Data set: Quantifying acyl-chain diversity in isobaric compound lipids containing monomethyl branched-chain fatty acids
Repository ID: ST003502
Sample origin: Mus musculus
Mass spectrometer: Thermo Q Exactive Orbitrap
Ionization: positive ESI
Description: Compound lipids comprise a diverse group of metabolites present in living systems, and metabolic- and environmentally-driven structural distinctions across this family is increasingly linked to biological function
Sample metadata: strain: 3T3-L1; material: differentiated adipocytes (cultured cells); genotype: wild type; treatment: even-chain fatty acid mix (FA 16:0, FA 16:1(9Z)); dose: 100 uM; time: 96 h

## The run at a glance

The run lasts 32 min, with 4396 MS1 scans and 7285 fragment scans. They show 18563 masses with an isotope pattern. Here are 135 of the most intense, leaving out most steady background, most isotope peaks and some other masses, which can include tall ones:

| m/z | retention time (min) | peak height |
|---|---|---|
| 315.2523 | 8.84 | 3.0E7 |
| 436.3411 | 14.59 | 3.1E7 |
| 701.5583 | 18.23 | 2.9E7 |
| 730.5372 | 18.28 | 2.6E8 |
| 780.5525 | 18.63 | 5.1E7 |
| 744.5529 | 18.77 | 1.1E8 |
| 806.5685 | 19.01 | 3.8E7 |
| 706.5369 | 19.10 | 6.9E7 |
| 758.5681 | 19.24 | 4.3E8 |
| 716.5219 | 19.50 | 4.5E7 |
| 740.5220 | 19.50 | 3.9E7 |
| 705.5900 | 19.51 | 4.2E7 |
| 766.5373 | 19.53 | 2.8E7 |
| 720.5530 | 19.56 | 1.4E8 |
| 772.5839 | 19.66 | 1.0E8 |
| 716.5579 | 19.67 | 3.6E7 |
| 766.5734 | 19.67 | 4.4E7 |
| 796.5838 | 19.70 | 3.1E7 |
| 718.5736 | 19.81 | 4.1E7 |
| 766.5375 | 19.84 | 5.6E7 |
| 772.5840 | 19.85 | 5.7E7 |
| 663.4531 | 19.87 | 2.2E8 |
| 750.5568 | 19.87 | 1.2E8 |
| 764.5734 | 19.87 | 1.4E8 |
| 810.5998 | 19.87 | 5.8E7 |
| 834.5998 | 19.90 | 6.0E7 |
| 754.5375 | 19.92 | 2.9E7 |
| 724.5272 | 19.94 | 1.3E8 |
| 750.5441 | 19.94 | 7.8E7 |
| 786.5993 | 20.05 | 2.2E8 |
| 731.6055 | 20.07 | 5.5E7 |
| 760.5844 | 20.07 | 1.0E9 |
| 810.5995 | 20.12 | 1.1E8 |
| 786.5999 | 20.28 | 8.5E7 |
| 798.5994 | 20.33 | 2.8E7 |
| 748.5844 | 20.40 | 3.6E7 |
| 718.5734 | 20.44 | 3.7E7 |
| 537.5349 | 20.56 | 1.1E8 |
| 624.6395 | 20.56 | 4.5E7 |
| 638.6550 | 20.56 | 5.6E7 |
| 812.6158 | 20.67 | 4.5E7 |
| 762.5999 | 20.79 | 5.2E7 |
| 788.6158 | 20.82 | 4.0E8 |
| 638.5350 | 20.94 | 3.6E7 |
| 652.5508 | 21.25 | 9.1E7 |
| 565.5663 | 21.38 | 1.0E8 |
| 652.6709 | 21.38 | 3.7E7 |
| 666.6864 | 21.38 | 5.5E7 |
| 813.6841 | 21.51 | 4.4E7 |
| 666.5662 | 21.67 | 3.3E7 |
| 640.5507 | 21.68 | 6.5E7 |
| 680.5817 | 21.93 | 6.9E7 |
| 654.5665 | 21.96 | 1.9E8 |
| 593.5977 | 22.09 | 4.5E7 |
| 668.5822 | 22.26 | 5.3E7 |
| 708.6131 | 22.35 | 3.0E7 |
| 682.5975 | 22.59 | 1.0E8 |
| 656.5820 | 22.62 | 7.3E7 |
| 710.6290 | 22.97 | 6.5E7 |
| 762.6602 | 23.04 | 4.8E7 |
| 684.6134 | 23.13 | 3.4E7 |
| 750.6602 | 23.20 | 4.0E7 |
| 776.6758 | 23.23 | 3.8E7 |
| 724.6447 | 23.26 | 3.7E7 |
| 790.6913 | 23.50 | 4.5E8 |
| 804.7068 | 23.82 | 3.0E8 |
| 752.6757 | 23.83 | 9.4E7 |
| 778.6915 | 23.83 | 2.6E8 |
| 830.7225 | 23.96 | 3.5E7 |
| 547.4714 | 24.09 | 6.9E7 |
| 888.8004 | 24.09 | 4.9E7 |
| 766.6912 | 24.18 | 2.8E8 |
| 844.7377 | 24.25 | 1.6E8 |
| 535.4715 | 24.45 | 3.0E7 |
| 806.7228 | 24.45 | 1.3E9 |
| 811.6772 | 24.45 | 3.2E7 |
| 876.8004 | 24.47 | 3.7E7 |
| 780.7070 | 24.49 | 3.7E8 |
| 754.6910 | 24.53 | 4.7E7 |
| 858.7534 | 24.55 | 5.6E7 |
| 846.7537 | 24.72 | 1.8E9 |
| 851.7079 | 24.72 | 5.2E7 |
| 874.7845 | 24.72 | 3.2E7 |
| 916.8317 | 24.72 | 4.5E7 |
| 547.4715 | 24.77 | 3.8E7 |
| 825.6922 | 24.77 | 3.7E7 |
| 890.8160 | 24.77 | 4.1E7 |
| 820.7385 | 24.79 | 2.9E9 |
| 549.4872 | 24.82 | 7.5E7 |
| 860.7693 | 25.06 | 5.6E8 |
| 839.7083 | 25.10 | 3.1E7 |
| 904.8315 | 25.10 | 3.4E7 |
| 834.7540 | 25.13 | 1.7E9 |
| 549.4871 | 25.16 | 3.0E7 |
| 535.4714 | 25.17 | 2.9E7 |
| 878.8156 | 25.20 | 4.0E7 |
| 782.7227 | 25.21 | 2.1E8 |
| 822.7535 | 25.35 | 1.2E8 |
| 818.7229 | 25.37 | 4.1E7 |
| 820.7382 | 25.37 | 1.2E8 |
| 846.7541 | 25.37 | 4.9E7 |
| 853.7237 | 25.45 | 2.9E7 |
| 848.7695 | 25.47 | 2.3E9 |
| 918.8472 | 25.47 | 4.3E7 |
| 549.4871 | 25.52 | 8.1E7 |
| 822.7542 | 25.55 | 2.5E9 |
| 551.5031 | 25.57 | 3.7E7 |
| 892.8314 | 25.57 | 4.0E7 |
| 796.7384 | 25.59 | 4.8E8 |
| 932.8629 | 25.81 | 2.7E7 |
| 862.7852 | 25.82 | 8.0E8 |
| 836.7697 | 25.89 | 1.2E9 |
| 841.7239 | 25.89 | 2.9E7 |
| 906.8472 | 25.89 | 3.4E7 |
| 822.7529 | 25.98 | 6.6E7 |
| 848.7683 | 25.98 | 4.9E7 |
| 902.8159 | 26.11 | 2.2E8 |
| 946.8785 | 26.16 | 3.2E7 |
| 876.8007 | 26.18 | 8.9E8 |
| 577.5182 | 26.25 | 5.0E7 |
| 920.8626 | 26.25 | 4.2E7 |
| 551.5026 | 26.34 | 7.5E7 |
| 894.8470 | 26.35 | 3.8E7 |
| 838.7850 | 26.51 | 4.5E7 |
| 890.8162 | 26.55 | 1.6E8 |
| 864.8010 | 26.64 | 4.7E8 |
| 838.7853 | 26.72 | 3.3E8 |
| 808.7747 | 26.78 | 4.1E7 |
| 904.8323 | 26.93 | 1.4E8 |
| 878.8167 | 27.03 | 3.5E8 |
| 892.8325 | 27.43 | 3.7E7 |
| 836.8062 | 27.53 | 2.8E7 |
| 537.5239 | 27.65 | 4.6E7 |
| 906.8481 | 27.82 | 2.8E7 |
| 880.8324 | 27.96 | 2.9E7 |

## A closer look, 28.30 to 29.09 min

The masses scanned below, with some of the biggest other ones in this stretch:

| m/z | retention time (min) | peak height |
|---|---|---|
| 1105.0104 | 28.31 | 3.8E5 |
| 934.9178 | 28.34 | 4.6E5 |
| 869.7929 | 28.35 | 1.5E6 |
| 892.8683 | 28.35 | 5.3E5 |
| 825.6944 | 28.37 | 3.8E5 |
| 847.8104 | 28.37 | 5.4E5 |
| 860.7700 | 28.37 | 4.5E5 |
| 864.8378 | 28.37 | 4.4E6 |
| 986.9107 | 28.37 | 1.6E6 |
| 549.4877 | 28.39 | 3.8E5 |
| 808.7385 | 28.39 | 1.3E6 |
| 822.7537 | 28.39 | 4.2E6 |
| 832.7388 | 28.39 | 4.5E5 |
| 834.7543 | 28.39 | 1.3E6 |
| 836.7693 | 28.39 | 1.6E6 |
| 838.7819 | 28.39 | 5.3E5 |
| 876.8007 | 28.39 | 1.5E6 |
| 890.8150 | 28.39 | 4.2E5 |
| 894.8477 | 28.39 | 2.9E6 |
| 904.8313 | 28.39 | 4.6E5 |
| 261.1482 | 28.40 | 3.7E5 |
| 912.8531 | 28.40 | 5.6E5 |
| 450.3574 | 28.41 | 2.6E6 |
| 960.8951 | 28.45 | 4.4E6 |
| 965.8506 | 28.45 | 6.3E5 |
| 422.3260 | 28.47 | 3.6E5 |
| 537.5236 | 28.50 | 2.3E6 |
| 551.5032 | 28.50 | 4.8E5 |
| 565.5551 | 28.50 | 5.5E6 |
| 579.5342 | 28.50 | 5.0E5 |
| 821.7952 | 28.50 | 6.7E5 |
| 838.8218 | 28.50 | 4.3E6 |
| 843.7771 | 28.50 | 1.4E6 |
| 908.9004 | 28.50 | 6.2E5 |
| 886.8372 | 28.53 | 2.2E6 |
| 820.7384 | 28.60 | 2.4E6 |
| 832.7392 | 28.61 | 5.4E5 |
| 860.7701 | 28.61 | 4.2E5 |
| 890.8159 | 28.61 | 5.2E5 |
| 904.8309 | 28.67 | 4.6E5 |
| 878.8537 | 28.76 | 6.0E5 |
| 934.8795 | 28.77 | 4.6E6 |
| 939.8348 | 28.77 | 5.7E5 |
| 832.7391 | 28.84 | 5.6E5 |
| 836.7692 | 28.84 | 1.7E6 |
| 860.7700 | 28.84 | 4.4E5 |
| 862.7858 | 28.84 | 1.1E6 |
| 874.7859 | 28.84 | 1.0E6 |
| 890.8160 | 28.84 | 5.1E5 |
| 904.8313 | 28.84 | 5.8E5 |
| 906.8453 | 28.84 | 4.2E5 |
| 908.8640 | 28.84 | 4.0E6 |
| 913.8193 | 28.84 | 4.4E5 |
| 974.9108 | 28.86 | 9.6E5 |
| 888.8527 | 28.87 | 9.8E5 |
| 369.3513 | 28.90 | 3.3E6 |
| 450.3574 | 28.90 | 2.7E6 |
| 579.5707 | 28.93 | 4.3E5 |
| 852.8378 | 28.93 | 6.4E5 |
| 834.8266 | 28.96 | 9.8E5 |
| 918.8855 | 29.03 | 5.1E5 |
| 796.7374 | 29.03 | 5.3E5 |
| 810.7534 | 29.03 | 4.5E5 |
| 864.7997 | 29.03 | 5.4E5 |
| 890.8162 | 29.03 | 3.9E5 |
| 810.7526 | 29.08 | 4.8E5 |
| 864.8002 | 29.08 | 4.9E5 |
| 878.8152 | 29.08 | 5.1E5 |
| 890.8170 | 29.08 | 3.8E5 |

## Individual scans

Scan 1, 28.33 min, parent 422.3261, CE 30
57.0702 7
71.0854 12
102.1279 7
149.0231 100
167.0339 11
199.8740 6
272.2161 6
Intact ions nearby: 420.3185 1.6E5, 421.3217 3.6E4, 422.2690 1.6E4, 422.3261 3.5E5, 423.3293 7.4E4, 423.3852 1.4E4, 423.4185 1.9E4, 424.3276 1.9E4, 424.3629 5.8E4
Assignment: Ion C25H44NO4+, likely [M+NH4]+ of C25H40O4; structure open. Likely class: Benzene and substituted derivatives.
Fragment ions:
  167.0339 = C8H7O4+
  149.0231 = C8H5O3+
  71.0854 = C5H11+
  57.0702 = C4H9+

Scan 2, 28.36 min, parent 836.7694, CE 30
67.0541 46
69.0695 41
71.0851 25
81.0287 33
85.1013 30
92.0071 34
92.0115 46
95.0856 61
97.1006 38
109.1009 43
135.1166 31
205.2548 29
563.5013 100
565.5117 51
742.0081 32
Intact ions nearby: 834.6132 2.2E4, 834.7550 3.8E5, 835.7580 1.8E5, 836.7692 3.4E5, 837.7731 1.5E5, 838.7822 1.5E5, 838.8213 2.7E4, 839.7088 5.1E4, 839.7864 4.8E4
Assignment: Ion C52H102NO6+, likely [M+NH4]+ of C52H98O6; structure open. Likely class: Glycerolipids.
Fragment ions:
  563.5013 = C36H67O4+
  135.1166 = C10H15+
  109.1009 = C8H13+
  97.1006 = C7H13+
  95.0856 = C7H11+
  85.1013 = C6H13+
  71.0851 = C5H11+
  69.0695 = C5H9+
  67.0541 = C5H7+

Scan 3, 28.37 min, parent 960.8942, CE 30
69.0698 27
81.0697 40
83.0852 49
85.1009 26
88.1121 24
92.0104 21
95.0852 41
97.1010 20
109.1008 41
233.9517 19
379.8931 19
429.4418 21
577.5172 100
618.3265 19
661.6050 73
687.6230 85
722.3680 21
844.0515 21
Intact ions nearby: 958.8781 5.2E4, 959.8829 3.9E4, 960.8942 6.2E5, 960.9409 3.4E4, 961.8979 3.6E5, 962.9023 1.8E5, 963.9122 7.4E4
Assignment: The ion is C61H118NO6+.
Fragment ions:
  577.5172 = C37H69O4+
  109.1008 = C8H13+
  97.1010 = C7H13+
  95.0852 = C7H11+
  85.1009 = C6H13+
  83.0852 = C6H11+
  81.0697 = C6H9+
  69.0698 = C5H9+

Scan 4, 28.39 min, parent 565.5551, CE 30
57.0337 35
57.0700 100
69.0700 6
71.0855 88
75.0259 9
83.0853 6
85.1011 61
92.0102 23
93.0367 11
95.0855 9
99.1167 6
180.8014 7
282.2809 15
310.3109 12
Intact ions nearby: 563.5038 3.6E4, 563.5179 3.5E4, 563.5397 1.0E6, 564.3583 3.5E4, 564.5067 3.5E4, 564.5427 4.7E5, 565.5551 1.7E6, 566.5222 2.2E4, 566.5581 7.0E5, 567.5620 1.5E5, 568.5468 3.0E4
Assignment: Formula only (level 4): ion C37H73O3+; adduct uncertain.
Fragment ions:
  99.1167 = C7H15+
  95.0855 = C7H11+
  85.1011 = C6H13+
  83.0853 = C6H11+
  71.0855 = C5H11+
  69.0700 = C5H9+
  57.0700 = C4H9+
  57.0337 = C3H5O+

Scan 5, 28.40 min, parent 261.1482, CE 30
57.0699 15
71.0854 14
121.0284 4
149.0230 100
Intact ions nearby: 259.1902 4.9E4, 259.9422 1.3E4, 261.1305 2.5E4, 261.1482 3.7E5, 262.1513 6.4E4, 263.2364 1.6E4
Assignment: The ion is C16H21O3+. Likely class: Benzene and substituted derivatives.
Fragment ions:
  149.0230 = C8H5O3+
  71.0854 = C5H11+
  57.0699 = C4H9+

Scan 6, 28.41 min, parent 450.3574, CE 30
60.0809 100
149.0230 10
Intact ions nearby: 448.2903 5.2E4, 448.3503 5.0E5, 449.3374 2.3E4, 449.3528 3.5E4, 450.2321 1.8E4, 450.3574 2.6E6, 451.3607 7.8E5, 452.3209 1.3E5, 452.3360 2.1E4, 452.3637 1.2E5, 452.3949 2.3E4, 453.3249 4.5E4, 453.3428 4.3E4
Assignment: The ion is C27H48NO4+.
Fragment ions:
  149.0230 = C8H5O3+
  60.0809 = C3H10N+

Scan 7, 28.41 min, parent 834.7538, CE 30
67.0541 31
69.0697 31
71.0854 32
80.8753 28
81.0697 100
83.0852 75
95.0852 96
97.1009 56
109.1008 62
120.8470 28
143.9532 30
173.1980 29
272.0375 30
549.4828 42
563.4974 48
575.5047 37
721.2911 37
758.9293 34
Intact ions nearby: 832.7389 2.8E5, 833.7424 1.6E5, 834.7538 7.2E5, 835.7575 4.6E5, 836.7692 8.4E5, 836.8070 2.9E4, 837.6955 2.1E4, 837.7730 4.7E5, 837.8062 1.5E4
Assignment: Lipid: TG 49:2 (C52H96O6, [M+NH4]+). Only the total of carbons and double bonds is known.
Fragment ions:
  109.1008 = C8H13+
  97.1009 = C7H13+
  95.0852 = C7H11+
  83.0852 = C6H11+
  81.0697 = C6H9+
  71.0854 = C5H11+
  69.0697 = C5H9+
  67.0541 = C5H7+

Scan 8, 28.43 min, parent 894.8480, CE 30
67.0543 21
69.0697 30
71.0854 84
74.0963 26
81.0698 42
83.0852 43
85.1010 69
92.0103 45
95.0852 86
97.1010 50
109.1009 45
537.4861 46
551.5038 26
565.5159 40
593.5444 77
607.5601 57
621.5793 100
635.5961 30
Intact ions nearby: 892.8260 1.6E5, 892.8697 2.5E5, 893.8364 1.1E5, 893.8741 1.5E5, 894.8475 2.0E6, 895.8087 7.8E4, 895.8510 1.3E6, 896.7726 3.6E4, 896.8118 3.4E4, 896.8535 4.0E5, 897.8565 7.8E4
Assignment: The ion is C56H112NO6+. Likely class: Glycerolipids.
Fragment ions:
  635.5961 = C41H79O4+
  621.5793 = C40H77O4+
  565.5159 = C36H69O4+
  551.5038 = C35H67O4+
  537.4861 = C34H65O4+
  109.1009 = C8H13+
  97.1010 = C7H13+
  95.0852 = C7H11+
  85.1010 = C6H13+
  83.0852 = C6H11+
  81.0698 = C6H9+
  71.0854 = C5H11+
  69.0697 = C5H9+
  67.0543 = C5H7+

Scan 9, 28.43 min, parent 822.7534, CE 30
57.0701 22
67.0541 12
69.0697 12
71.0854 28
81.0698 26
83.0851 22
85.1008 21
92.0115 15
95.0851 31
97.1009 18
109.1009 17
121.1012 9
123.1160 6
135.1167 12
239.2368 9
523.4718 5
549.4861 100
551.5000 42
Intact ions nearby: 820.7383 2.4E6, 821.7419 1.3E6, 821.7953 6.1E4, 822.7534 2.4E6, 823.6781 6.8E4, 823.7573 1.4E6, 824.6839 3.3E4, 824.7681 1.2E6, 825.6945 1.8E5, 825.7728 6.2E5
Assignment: Lipid: TG 48:1 (C51H96O6, [M+NH4]+). Only the total of carbons and double bonds is known.
Fragment ions:
  551.5000 = C35H67O4+
  549.4861 = C35H65O4+
  523.4718 = C33H63O4+
  239.2368 = C16H31O+
  135.1167 = C10H15+
  123.1160 = C9H15+
  121.1012 = C9H13+
  109.1009 = C8H13+
  97.1009 = C7H13+
  95.0851 = C7H11+
  85.1008 = C6H13+
  83.0851 = C6H11+
  81.0698 = C6H9+
  71.0854 = C5H11+
  69.0697 = C5H9+
  67.0541 = C5H7+
  57.0701 = C4H9+

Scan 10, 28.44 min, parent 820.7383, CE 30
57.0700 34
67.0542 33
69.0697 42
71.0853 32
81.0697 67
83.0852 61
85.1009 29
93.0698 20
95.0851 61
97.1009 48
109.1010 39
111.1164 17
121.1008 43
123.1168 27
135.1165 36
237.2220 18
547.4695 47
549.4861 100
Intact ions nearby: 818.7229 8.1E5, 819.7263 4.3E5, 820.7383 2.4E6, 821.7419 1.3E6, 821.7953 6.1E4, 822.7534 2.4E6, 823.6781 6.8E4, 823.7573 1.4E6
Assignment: [M+NH4]+ of TG 48:2, C51H94O6 (rule-based lipid annotation).
Fragment ions:
  549.4861 = C35H65O4+
  547.4695 = C35H63O4+
  135.1165 = C10H15+
  123.1168 = C9H15+
  121.1008 = C9H13+
  111.1164 = C8H15+
  109.1010 = C8H13+
  97.1009 = C7H13+
  95.0851 = C7H11+
  93.0698 = C7H9+
  85.1009 = C6H13+
  83.0852 = C6H11+
  81.0697 = C6H9+
  71.0853 = C5H11+
  69.0697 = C5H9+
  67.0542 = C5H7+
  57.0700 = C4H9+

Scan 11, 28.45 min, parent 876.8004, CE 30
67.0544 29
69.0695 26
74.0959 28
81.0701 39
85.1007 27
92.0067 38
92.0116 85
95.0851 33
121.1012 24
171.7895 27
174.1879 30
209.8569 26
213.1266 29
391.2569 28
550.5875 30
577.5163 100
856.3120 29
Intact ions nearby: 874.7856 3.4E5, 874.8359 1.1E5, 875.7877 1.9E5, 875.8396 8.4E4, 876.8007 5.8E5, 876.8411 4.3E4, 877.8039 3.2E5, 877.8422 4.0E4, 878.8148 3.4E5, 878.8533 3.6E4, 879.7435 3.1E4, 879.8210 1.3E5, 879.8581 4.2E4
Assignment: The ion is C55H106NO6+. Likely class: Glycerolipids.
Fragment ions:
  577.5163 = C37H69O4+
  213.1266 = C15H17O+
  121.1012 = C9H13+
  95.0851 = C7H11+
  85.1007 = C6H13+
  81.0701 = C6H9+
  69.0695 = C5H9+
  67.0544 = C5H7+

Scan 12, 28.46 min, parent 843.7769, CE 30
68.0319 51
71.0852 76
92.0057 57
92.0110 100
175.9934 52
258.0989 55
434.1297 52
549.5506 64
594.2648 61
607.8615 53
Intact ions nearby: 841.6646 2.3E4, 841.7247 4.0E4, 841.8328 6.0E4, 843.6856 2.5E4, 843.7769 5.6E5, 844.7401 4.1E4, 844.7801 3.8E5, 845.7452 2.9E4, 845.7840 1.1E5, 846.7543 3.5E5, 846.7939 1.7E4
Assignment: Ion formula probably C53H104NaO5+. Another ion of the same compound would help confirm this.

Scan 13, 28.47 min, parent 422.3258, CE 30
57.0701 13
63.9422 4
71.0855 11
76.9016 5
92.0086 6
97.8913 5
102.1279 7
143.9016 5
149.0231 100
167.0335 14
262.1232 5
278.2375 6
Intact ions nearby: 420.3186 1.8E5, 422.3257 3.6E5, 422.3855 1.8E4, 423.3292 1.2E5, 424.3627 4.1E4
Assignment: Ion C25H44NO4+, likely [M+NH4]+ of C25H40O4; structure open. Likely class: Benzene and substituted derivatives.
Fragment ions:
  167.0335 = C8H7O4+
  149.0231 = C8H5O3+
  71.0855 = C5H11+
  57.0701 = C4H9+

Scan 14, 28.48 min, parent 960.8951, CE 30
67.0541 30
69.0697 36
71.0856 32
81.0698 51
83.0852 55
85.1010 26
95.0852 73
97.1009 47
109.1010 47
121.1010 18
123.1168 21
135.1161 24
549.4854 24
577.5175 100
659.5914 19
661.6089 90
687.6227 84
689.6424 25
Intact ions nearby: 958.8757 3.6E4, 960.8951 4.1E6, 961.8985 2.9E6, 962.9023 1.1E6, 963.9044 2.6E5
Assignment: [M+NH4]+ of TG 58:2, C61H114O6 (rule-based lipid annotation).
Fragment ions:
  689.6424 = C45H85O4+
  661.6089 = C43H81O4+
  577.5175 = C37H69O4+
  549.4854 = C35H65O4+
  135.1161 = C10H15+
  123.1168 = C9H15+
  121.1010 = C9H13+
  109.1010 = C8H13+
  97.1009 = C7H13+
  95.0852 = C7H11+
  85.1010 = C6H13+
  83.0852 = C6H11+
  81.0698 = C6H9+
  71.0856 = C5H11+
  69.0697 = C5H9+
  67.0541 = C5H7+

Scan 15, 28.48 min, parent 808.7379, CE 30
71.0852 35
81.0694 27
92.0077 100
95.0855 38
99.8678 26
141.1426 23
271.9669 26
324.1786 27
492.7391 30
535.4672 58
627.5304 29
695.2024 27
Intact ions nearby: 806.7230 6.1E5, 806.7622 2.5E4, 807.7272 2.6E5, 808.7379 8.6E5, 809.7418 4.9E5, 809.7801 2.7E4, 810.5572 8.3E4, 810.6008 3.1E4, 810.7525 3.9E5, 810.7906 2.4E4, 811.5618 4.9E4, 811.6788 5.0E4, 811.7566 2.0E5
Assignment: Ion formula probably C50H98NO6+. Some main peaks are unassigned, so the spectrum may be mixed.

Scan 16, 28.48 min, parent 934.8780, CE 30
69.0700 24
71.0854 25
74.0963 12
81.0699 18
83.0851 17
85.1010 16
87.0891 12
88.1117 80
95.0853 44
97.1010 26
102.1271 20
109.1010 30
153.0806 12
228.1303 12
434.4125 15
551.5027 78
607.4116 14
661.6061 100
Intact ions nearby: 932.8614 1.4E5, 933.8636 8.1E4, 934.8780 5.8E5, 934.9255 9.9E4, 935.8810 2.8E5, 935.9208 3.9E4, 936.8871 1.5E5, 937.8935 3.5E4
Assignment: The ion is C59H116NO6+.
Fragment ions:
  551.5027 = C35H67O4+
  109.1010 = C8H13+
  97.1010 = C7H13+
  95.0853 = C7H11+
  85.1010 = C6H13+
  83.0851 = C6H11+
  81.0699 = C6H9+
  71.0854 = C5H11+
  69.0700 = C5H9+

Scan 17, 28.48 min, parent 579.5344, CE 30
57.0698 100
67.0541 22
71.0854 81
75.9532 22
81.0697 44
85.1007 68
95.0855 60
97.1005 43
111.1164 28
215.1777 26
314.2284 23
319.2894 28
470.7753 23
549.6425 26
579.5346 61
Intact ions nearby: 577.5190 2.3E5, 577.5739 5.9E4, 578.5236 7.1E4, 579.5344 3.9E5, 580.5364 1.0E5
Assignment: Ion C37H71O4+, likely [M+H-H2O]+ of C37H72O5; structure open. Likely class: Glycerolipids.
Fragment ions:
  579.5346 = C37H71O4+ (precursor)
  111.1164 = C8H15+
  97.1005 = C7H13+
  95.0855 = C7H11+
  85.1007 = C6H13+
  81.0697 = C6H9+
  71.0854 = C5H11+
  67.0541 = C5H7+
  57.0698 = C4H9+

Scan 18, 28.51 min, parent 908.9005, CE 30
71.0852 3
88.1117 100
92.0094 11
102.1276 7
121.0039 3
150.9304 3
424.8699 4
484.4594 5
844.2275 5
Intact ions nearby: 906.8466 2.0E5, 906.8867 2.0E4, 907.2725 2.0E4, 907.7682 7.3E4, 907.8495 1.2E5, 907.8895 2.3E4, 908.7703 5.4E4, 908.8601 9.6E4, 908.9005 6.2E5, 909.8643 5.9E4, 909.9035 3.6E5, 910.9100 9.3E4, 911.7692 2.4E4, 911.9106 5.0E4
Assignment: Small ions: 102.1276 C6H16N+, 88.1117 C5H14N+.

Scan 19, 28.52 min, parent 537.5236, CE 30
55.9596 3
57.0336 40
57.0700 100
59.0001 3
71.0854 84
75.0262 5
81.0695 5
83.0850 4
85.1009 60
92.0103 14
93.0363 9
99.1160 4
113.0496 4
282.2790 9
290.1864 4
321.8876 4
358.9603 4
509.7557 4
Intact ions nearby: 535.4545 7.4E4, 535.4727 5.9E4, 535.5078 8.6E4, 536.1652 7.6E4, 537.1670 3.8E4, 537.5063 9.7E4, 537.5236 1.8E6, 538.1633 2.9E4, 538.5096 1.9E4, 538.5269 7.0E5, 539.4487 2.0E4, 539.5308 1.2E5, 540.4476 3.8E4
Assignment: Ion formula probably C35H69O3+.
Fragment ions:
  99.1160 = C7H15+
  85.1009 = C6H13+
  83.0850 = C6H11+
  81.0695 = C6H9+
  71.0854 = C5H11+
  57.0700 = C4H9+
  57.0336 = C3H5O+

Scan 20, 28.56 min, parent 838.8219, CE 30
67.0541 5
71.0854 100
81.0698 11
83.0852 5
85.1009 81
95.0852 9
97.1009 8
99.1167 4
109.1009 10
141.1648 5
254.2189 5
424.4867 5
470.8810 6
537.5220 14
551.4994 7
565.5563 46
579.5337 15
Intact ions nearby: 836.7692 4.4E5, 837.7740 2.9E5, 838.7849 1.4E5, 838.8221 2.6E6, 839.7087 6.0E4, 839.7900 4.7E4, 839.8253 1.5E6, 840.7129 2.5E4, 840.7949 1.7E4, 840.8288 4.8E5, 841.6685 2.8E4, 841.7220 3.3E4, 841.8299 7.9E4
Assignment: Elutes with scan 12, and together they fit one molecule, C53H104O5, as [M+Na]+ there and [M+NH4]+ here. So this ion is probably C53H108NO5+.
Fragment ions:
  537.5220 = C35H69O3+
  424.4867 = C29H62N+
  109.1009 = C8H13+
  99.1167 = C7H15+
  97.1009 = C7H13+
  95.0852 = C7H11+
  85.1009 = C6H13+
  83.0852 = C6H11+
  81.0698 = C6H9+
  71.0854 = C5H11+
  67.0541 = C5H7+

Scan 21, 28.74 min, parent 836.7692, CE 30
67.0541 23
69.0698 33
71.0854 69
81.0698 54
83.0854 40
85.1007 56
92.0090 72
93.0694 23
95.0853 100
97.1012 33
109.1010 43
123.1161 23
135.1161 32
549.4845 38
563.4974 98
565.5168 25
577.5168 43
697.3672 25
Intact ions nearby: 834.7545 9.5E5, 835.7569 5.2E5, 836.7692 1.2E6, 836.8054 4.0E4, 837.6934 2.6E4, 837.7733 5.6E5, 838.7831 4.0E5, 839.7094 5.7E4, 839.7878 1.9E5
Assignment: Ion C52H102NO6+, likely [M+NH4]+ of C52H98O6; structure open. Likely class: Glycerolipids.
Fragment ions:
  577.5168 = C37H69O4+
  565.5168 = C36H69O4+
  549.4845 = C35H65O4+
  135.1161 = C10H15+
  123.1161 = C9H15+
  109.1010 = C8H13+
  97.1012 = C7H13+
  95.0853 = C7H11+
  93.0694 = C7H9+
  85.1007 = C6H13+
  83.0854 = C6H11+
  81.0698 = C6H9+
  71.0854 = C5H11+
  69.0698 = C5H9+
  67.0541 = C5H7+

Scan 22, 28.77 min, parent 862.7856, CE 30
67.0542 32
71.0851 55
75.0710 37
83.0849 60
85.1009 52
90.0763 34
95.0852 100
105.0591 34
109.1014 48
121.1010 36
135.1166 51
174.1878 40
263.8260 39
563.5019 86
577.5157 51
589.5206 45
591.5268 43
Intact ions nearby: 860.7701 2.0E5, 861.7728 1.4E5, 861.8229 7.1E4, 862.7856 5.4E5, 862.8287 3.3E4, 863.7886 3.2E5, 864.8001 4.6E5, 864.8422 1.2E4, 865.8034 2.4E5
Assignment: Level 3: TG 51:2 | C54H100O6 | [M+NH4]+.
Fragment ions:
  577.5157 = C37H69O4+
  563.5019 = C36H67O4+
  135.1166 = C10H15+
  121.1010 = C9H13+
  109.1014 = C8H13+
  95.0852 = C7H11+
  85.1009 = C6H13+
  83.0849 = C6H11+
  71.0851 = C5H11+
  67.0542 = C5H7+

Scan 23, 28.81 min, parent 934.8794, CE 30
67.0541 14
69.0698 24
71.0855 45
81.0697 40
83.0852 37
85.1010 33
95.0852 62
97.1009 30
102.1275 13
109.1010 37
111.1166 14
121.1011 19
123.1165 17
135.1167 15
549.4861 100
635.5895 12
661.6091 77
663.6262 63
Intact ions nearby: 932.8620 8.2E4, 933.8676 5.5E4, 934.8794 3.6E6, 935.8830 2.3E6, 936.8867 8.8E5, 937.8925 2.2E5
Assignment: The ion is C59H116NO6+. Likely class: Glycerolipids.
Fragment ions:
  663.6262 = C43H83O4+
  661.6091 = C43H81O4+
  549.4861 = C35H65O4+
  135.1167 = C10H15+
  123.1165 = C9H15+
  121.1011 = C9H13+
  111.1166 = C8H15+
  109.1010 = C8H13+
  97.1009 = C7H13+
  95.0852 = C7H11+
  85.1010 = C6H13+
  83.0852 = C6H11+
  81.0697 = C6H9+
  71.0855 = C5H11+
  69.0698 = C5H9+
  67.0541 = C5H7+

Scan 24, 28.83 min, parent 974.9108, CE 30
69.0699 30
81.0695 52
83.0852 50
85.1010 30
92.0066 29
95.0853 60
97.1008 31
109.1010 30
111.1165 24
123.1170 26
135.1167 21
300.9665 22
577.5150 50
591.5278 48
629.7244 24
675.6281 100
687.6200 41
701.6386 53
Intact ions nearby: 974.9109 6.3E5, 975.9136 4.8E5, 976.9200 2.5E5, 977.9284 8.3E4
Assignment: Level 3: TG 59:2 | C62H116O6 | [M+NH4]+. Sum composition; the individual chains are not resolved.
Fragment ions:
  675.6281 = C44H83O4+
  135.1167 = C10H15+
  123.1170 = C9H15+
  111.1165 = C8H15+
  109.1010 = C8H13+
  97.1008 = C7H13+
  95.0853 = C7H11+
  85.1010 = C6H13+
  83.0852 = C6H11+
  81.0695 = C6H9+
  69.0699 = C5H9+

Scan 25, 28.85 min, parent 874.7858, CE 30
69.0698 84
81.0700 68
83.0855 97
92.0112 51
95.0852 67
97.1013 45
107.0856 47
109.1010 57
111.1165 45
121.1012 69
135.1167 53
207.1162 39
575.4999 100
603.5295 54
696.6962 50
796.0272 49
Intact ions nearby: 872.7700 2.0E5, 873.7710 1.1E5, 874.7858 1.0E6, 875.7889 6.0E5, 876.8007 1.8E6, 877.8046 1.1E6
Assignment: Lipid: TG 52:3 (C55H100O6, [M+NH4]+).
Fragment ions:
  575.4999 = C37H67O4+
  207.1162 = C16H15+
  135.1167 = C10H15+
  121.1012 = C9H13+
  111.1165 = C8H15+
  109.1010 = C8H13+
  107.0856 = C8H11+
  97.1013 = C7H13+
  95.0852 = C7H11+
  83.0855 = C6H11+
  81.0700 = C6H9+
  69.0698 = C5H9+

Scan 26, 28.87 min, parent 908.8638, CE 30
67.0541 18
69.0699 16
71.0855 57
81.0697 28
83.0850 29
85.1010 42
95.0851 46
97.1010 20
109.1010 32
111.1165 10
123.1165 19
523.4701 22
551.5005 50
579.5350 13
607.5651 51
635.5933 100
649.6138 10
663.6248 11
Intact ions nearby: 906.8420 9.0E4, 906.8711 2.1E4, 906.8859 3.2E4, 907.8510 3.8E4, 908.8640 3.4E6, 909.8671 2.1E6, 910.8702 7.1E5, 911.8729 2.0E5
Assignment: [M+NH4]+ of TG 54:0, C57H110O6 (rule-based lipid annotation).
Fragment ions:
  663.6248 = C43H83O4+
  607.5651 = C39H75O4+
  579.5350 = C37H71O4+
  551.5005 = C35H67O4+
  523.4701 = C33H63O4+
  123.1165 = C9H15+
  111.1165 = C8H15+
  109.1010 = C8H13+
  97.1010 = C7H13+
  95.0851 = C7H11+
  85.1010 = C6H13+
  83.0850 = C6H11+
  81.0697 = C6H9+
  71.0855 = C5H11+
  69.0699 = C5H9+
  67.0541 = C5H7+

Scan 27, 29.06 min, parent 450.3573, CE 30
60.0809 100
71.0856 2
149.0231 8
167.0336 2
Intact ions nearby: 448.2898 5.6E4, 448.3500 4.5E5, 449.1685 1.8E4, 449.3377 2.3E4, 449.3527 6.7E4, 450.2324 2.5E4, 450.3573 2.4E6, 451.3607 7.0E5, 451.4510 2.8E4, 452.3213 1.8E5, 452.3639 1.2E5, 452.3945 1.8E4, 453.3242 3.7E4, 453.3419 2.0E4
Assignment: The ion is C27H48NO4+.
Fragment ions:
  149.0231 = C8H5O3+
  60.0809 = C3H10N+

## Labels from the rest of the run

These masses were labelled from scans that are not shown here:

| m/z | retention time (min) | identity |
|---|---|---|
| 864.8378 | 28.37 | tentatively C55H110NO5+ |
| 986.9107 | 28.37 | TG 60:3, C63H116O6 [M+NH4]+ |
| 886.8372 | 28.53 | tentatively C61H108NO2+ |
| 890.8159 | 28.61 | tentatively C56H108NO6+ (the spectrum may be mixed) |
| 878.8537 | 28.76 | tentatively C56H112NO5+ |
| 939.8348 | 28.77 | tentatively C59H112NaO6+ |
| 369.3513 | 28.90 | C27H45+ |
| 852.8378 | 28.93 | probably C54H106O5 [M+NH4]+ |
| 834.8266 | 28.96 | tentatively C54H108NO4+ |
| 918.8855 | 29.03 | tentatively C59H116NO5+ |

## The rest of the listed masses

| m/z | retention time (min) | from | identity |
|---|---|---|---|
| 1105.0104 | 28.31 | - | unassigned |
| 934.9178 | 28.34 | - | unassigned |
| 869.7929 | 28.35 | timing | probably [M+Na]+ of the molecule that gives 864.8378 (tentatively C55H106O5) |
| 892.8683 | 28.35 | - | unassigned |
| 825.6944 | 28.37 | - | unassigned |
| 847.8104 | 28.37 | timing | probably [M+H]+ of the molecule that gives 864.8378 (tentatively C55H106O5) |
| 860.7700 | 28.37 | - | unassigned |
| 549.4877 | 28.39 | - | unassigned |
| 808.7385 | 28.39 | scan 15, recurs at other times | tentatively C50H98NO6+ (the spectrum may be mixed) (perhaps background, or a peak's tail) |
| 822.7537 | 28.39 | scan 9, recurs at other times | TG 48:1, C51H96O6 [M+NH4]+ (perhaps background, or a peak's tail) |
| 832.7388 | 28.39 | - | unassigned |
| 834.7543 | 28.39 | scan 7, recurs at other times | TG 49:2, C52H96O6 [M+NH4]+ (perhaps background, or a peak's tail) |
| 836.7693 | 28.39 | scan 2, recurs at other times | probably C52H98O6 [M+NH4]+ (perhaps background, or a peak's tail) |
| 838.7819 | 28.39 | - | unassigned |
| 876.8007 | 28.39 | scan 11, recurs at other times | C55H106NO6+ (perhaps background, or a peak's tail) |
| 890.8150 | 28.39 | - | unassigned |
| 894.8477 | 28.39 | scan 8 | C56H112NO6+ |
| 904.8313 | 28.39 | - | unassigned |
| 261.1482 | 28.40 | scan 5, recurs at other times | C16H21O3+ (perhaps background, or a peak's tail) |
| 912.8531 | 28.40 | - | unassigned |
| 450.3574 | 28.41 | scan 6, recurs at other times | C27H48NO4+ (perhaps background, or a peak's tail) |
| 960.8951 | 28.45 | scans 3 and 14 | TG 58:2, C61H114O6 [M+NH4]+ |
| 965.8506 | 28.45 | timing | probably [M+Na]+ of the molecule that gives 960.8951 (TG 58:2) |
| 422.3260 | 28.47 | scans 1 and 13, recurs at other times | probably C25H40O4 [M+NH4]+ (perhaps background, or a peak's tail) |
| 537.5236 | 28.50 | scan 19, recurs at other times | tentatively C35H69O3+ (perhaps background, or a peak's tail) |
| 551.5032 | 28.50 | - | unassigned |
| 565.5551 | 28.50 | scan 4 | C37H73O3+ |
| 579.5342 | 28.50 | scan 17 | probably C37H72O5 [M+H-H2O]+ |
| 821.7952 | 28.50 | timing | probably [M+H]+ of the molecule that gives 838.8218 (tentatively C53H104O5) |
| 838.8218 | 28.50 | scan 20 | tentatively C53H108NO5+, which with 821.7952 and 843.7771 fits [M+NH4]+ of C53H104O5 |
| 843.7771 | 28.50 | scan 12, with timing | probably [M+Na]+ of the molecule that gives 838.8218 (tentatively C53H104O5) |
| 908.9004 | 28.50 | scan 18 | unassigned |
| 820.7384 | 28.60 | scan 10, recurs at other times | TG 48:2, C51H94O6 [M+NH4]+ (perhaps background, or a peak's tail) |
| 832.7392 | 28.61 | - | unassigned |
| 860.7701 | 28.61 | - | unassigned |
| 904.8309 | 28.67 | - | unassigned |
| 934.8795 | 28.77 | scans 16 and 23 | C59H116NO6+ |
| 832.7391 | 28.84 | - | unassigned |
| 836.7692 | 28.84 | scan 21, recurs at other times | probably C52H98O6 [M+NH4]+ (perhaps background, or a peak's tail) |
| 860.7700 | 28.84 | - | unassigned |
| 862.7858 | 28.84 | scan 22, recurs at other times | TG 51:2, C54H100O6 [M+NH4]+ (perhaps background, or a peak's tail) |
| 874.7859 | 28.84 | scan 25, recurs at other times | TG 52:3, C55H100O6 [M+NH4]+ (perhaps background, or a peak's tail) |
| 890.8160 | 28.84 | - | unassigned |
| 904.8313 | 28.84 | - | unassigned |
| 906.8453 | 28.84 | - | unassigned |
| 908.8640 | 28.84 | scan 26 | TG 54:0, C57H110O6 [M+NH4]+ |
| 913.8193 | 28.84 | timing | probably [M+Na]+ of the molecule that gives 908.8640 (TG 54:0) |
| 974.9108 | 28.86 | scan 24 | TG 59:2, C62H116O6 [M+NH4]+ |
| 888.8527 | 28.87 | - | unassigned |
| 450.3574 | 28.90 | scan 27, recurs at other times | C27H48NO4+ (perhaps background, or a peak's tail) |
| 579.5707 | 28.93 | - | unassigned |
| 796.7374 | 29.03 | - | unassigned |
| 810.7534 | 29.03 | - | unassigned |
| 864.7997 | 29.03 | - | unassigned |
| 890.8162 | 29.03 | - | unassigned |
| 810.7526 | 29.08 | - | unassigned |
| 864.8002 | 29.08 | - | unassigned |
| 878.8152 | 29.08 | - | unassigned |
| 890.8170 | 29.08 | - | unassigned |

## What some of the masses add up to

- At 28.37 min, 3 masses probably come from one molecule, C55H106O5: 864.8378 [M+NH4]+, 847.8104 [M+H]+ and 869.7929 [M+Na]+.
- At 28.45 min, 2 masses probably come from one molecule, TG 58:2 (C61H114O6): 960.8951 [M+NH4]+ and 965.8506 [M+Na]+.
- At 28.50 min, 3 masses probably come from one molecule, C53H104O5: 838.8218 [M+NH4]+, 821.7952 [M+H]+ and 843.7771 [M+Na]+.
- At 28.84 min, 2 masses probably come from one molecule, TG 54:0 (C57H110O6): 908.8640 [M+NH4]+ and 913.8193 [M+Na]+.